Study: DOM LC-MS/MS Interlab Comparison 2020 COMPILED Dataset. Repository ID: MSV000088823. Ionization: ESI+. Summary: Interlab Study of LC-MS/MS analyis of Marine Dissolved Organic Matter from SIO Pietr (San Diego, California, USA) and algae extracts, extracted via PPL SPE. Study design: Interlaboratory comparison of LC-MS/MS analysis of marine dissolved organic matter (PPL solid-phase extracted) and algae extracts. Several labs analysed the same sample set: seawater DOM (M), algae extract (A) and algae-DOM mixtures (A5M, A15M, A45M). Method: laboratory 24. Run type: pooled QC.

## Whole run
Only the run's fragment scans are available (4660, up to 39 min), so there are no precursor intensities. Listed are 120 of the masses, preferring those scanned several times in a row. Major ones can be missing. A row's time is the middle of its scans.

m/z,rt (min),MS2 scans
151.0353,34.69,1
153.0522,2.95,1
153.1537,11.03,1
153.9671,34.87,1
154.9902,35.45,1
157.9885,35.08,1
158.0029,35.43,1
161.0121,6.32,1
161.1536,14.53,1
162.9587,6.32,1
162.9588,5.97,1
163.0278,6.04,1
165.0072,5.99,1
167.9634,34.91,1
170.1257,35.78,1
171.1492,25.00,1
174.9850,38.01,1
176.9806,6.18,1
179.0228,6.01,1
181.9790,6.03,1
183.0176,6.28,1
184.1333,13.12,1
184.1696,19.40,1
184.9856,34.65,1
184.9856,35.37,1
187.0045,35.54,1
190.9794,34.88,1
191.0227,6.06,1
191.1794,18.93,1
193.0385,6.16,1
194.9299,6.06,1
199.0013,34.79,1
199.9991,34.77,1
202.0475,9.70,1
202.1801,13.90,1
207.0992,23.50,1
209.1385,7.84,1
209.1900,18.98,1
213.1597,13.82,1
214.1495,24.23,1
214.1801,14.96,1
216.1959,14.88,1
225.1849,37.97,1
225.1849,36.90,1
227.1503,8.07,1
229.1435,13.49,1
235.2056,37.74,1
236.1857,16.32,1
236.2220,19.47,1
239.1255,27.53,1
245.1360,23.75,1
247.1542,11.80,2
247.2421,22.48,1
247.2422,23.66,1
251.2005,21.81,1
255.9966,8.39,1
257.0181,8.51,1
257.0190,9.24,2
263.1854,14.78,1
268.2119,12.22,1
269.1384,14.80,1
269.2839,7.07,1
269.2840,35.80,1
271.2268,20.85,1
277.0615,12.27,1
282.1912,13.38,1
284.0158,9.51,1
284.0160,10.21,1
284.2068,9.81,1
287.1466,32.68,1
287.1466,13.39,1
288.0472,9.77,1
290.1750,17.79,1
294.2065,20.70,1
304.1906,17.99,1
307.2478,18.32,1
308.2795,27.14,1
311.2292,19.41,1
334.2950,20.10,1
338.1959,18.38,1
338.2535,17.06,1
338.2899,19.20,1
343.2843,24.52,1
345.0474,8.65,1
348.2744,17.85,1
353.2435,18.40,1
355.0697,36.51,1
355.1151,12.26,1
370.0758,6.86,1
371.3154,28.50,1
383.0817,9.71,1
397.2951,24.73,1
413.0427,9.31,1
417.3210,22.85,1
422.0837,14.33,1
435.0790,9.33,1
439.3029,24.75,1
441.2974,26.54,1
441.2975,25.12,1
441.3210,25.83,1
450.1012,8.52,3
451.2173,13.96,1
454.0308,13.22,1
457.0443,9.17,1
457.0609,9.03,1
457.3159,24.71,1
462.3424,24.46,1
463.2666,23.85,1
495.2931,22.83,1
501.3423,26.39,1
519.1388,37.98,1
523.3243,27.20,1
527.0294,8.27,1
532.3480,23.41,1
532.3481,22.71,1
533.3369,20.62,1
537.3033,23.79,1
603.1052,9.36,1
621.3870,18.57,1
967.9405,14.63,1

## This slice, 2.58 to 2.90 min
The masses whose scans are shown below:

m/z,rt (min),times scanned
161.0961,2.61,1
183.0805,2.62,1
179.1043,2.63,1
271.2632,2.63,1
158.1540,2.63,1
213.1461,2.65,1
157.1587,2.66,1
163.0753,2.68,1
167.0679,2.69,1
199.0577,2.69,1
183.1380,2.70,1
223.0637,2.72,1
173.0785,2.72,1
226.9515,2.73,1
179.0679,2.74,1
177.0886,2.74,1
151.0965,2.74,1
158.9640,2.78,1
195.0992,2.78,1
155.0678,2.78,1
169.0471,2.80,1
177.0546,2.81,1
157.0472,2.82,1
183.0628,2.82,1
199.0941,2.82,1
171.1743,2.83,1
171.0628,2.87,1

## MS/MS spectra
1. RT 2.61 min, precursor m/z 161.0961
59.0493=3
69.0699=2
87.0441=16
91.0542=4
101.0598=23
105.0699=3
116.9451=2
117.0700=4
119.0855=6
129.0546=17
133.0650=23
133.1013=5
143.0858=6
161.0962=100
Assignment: Ion formula C11H13O+; adduct and structure open.

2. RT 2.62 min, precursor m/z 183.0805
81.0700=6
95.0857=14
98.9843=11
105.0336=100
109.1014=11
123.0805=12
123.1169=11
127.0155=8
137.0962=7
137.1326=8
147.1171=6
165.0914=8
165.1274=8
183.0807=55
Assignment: Tentatively Benzophenone, O=C(c1ccccc1)c1ccccc1 or a related isomer (C13H10O, [M+H]+). Estimated probability 0.50.
Ranked candidates for C13H10O [M+H]+: Benzophenone, O=C(c1ccccc1)c1ccccc1 36% | something else 64%
Annotated peaks: 183.0807 C13H11O+ precursor | 105.0336 C7H5O+ (C6H6 lost)

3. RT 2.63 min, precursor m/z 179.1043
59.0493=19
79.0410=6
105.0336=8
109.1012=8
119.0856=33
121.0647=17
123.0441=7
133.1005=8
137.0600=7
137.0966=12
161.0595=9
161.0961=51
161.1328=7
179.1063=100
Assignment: Small ions: 137.0966 C9H13O+, 121.0647 C8H9O+, 109.1012 C8H13+, 59.0493 C3H7O+.

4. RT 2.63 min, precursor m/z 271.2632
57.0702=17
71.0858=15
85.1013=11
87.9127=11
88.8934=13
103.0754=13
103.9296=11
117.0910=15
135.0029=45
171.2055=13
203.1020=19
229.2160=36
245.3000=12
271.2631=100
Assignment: Likely formula C17H34O2 ([M+H]+, ion C17H35O2+).

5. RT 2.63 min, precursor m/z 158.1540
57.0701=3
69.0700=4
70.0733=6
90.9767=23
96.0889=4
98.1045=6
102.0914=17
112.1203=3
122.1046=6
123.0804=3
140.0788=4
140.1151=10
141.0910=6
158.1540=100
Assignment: Tentative composition C9H20NO+.

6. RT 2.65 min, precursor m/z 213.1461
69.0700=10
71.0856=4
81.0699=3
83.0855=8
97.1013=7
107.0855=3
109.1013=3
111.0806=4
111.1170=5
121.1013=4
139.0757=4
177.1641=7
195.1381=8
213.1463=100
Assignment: Likely formula C10H22O3 ([M+Na]+, ion C10H22NaO3+). This ion alone may not settle the call. Estimated probability 0.79.
Annotated peaks: 213.1463 C10H22NaO3+ precursor | 121.1013 C9H13+ | 111.1170 C8H15+ | 111.0806 C7H11O+ | 109.1013 C8H13+ | 107.0855 C8H11+ | 97.1013 C7H13+ | 83.0855 C6H11+ | 81.0699 C6H9+ | 71.0856 C5H11+ (C5H11NaO3 lost) | 69.0700 C5H9+

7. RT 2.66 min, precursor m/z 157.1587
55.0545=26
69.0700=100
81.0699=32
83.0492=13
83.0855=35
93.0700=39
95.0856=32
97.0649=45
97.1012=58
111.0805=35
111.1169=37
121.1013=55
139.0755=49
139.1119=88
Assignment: Likely formula C10H20O ([M+H]+, ion C10H21O+). Estimated probability 0.97.
Ranked candidates for C10H20O [M+H]+: Menthol(-), CC1CCC(C(C)C)C(O)C1 8% | Dihydromyrcenol, C=CC(C)CCCC(C)(C)O 6% | Rhodinol, C=C(C)CCCC(C)CCO 4% | something else 82%
Annotated peaks: 111.1169 C8H15+ (C2H6O lost) | 97.1012 C7H13+ (C3H8O lost) | 95.0856 C7H11+ | 83.0855 C6H11+ (C4H10O lost) | 81.0699 C6H9+ | 69.0700 C5H9+ (C5H12O lost) | 55.0545 C4H7+ (C6H14O lost)

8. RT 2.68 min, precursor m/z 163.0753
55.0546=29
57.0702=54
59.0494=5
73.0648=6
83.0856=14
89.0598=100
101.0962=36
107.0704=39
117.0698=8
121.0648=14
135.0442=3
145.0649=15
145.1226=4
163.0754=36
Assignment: Ion formula C10H11O2+; adduct and structure open.

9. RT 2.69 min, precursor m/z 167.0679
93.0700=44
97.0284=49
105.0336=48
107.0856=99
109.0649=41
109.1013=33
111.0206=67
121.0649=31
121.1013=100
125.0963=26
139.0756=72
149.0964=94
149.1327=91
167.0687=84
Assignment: Small ions: 97.0284 C5H5O2+.

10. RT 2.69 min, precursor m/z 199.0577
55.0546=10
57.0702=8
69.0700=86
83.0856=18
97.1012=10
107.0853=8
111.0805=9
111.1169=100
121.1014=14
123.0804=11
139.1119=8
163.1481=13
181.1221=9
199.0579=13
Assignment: Tentative composition C7H12NaO5+.

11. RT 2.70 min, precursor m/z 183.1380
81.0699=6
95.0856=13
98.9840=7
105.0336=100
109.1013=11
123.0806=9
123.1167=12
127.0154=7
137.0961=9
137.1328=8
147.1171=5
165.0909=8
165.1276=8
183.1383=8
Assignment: Likely formula C11H18O2 ([M+H]+, ion C11H19O2+). Much of the strong signal is not assigned to this ion.

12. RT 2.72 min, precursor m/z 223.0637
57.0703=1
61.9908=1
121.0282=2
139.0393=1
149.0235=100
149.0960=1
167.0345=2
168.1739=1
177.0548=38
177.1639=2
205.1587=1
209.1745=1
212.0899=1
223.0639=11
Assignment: Probably not a sample metabolite as such: calcium adduct ion, CaC10H15O3+. Estimated probability 0.57.

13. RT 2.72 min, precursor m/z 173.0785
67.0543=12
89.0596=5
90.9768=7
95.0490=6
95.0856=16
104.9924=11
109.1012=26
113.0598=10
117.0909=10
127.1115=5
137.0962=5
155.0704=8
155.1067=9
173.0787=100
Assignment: Tentative composition C6H14NaO4+. This scan alone may not settle the call.

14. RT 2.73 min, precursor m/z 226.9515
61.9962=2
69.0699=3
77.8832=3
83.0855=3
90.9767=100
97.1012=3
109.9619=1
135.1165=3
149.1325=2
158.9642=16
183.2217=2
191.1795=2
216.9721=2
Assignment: Reads as salt cluster ion. Estimated probability 0.97.

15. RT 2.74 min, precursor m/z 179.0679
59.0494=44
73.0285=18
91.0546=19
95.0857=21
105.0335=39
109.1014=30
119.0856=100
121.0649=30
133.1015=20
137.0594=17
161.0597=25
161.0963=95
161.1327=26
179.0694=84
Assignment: Small ions: 95.0857 C7H11+, 73.0285 C3H5O2+, 59.0494 C3H7O+.

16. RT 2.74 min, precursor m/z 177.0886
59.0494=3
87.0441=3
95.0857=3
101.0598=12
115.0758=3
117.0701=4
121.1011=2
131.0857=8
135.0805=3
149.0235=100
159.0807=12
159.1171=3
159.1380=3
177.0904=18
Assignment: Ion formula C9H14NaO2+; adduct and structure open. This ion alone may not settle the call. Much of the strong signal is not assigned to this ion.

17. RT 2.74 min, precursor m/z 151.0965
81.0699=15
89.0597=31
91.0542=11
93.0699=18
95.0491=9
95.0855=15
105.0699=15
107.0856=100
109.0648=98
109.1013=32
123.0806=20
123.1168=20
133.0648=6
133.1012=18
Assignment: Likely formula C6H14O4 ([M+H]+, ion C6H15O4+). Much of the strong signal is not assigned to this ion.

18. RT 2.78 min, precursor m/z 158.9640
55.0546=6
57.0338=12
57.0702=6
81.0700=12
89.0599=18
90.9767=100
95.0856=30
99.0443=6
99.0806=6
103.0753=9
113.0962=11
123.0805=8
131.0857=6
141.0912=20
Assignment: Unknown.

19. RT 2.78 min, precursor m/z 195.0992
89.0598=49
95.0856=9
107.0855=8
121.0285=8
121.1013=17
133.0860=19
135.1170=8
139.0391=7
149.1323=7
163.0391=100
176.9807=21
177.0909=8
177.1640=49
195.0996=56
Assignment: Ion formula C9H16NaO3+; adduct and structure open. This ion alone may not settle the call.

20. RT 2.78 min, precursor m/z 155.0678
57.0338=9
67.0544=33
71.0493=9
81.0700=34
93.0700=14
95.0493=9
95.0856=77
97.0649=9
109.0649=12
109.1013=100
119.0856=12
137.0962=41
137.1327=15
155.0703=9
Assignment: Tentative composition C6H12NaO3+. Much of the strong signal is not assigned to this ion.

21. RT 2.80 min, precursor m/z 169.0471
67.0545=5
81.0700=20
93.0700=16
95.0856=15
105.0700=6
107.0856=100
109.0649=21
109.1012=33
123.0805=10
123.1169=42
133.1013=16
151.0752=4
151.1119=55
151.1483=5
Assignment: Tentative composition C6H10NaO4+. This scan alone may not settle the call. Much of the strong signal is not assigned to this ion.

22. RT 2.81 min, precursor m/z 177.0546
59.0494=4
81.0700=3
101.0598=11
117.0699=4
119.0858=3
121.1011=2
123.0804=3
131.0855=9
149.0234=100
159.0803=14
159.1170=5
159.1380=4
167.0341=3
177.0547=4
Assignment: Tentatively Monoethyl phthalate, CCOC(=O)c1ccccc1C(=O)O or a related isomer (C10H10O4, [M+H-H2O]+). Estimated probability 0.60.
Ranked candidates for C10H10O4 [M+H-H2O]+: Monoethyl phthalate, CCOC(=O)c1ccccc1C(=O)O 27% | something else 73%
Annotated peaks: 177.0547 C10H9O3+ precursor | 149.0234 C8H5O3+ (C2H4 lost)

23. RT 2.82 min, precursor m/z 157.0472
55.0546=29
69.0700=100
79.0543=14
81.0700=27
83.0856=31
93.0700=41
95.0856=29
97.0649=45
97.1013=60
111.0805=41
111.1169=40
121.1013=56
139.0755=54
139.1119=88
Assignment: Tentative composition C5H10NaO4+. Much of the strong signal is not assigned to this ion.

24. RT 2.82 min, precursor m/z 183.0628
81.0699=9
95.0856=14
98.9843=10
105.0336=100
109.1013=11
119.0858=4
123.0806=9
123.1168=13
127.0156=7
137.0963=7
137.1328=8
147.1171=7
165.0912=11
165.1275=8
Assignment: Tentative composition C7H12NaO4+. Estimated probability 0.73.
Ranked candidates for C7H12O4 [M+Na]+: 3,3-Dimethylglutaric acid, CC(C)(CC(=O)O)CC(=O)O 8% | 2,2-dimethylglutaric acid, CC(C)(CCC(=O)O)C(=O)O 6% | something else 86%
Annotated peaks: 105.0336 C7H5O+ | 81.0699 C6H9+ (CH3NaO4 lost)

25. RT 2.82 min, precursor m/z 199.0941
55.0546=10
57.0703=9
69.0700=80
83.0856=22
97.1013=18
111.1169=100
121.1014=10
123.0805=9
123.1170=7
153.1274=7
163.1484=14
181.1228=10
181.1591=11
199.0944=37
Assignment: Tentative composition C8H16NaO4+. Estimated probability 0.77.
Annotated peaks: 199.0944 C8H16NaO4+ precursor | 123.0805 C8H11O+ | 97.1013 C7H13+ (CH3NaO4 lost) | 83.0856 C6H11+ (C2H5NaO4 lost) | 69.0700 C5H9+ (C3H7NaO4 lost) | 57.0703 C4H9+ (C4H7NaO4 lost) | 55.0546 C4H7+ (C4H9NaO4 lost)

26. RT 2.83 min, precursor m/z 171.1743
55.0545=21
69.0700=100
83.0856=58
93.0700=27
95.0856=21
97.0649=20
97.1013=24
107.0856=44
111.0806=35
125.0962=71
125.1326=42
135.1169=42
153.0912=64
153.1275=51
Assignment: Likely formula C11H22O ([M+H]+, ion C11H23O+).

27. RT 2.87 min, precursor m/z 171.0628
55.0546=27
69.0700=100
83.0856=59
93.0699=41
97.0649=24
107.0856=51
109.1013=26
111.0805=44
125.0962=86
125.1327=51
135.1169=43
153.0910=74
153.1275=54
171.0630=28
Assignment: Likely formula C6H12O4 ([M+Na]+, ion C6H12NaO4+).

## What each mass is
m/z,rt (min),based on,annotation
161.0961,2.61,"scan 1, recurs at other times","probably C11H13O+ (perhaps background, or a peak's tail)"
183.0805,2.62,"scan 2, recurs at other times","tentatively Benzophenone or an isomer, C13H10O [M+H]+, usually a lab contaminant (perhaps background, or a peak's tail)"
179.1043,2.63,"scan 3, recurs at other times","unknown (perhaps background, or a peak's tail)"
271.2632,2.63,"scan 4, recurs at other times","probably C17H34O2 [M+H]+ (perhaps background, or a peak's tail)"
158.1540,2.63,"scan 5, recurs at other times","tentatively C9H20NO+ (perhaps background, or a peak's tail)"
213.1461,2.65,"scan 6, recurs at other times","probably C10H22O3 [M+Na]+ (perhaps background, or a peak's tail)"
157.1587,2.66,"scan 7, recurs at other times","probably C10H20O [M+H]+ (perhaps background, or a peak's tail)"
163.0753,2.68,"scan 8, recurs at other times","probably C10H11O2+ (perhaps background, or a peak's tail)"
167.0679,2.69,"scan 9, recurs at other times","unknown (perhaps background, or a peak's tail)"
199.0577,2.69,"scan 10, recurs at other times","tentatively C7H12NaO5+ (perhaps background, or a peak's tail)"
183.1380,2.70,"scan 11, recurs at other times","probably C11H18O2 [M+H]+ (the spectrum may be mixed) (perhaps background, or a peak's tail)"
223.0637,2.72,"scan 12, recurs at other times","probably a calcium adduct ion (perhaps background, or a peak's tail)"
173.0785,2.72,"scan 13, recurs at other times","tentatively C6H14NaO4+ (perhaps background, or a peak's tail)"
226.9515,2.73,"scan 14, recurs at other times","probably a salt cluster ion (perhaps background, or a peak's tail)"
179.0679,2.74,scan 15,unknown
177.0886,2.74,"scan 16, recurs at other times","probably C9H14NaO2+ (the spectrum may be mixed) (perhaps background, or a peak's tail)"
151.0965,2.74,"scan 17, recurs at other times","probably C6H14O4 [M+H]+ (the spectrum may be mixed) (perhaps background, or a peak's tail)"
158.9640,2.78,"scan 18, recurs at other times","unknown (perhaps background, or a peak's tail)"
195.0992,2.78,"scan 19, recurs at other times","probably C9H16NaO3+ (perhaps background, or a peak's tail)"
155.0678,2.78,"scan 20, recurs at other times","tentatively C6H12NaO3+ (the spectrum may be mixed) (perhaps background, or a peak's tail)"
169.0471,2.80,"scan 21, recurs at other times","tentatively C6H10NaO4+ (the spectrum may be mixed) (perhaps background, or a peak's tail)"
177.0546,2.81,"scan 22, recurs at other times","tentatively Monoethyl phthalate or an isomer, C10H10O4 [M+H-H2O]+, usually a lab contaminant (perhaps background, or a peak's tail)"
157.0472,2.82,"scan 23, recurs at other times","tentatively C5H10NaO4+ (the spectrum may be mixed) (perhaps background, or a peak's tail)"
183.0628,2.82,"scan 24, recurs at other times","tentatively C7H12NaO4+ (perhaps background, or a peak's tail)"
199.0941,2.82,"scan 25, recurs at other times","tentatively C8H16NaO4+ (perhaps background, or a peak's tail)"
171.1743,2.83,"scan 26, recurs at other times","probably C11H22O [M+H]+ (perhaps background, or a peak's tail)"
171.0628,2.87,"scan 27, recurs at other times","probably C6H12O4 [M+Na]+ (perhaps background, or a peak's tail)"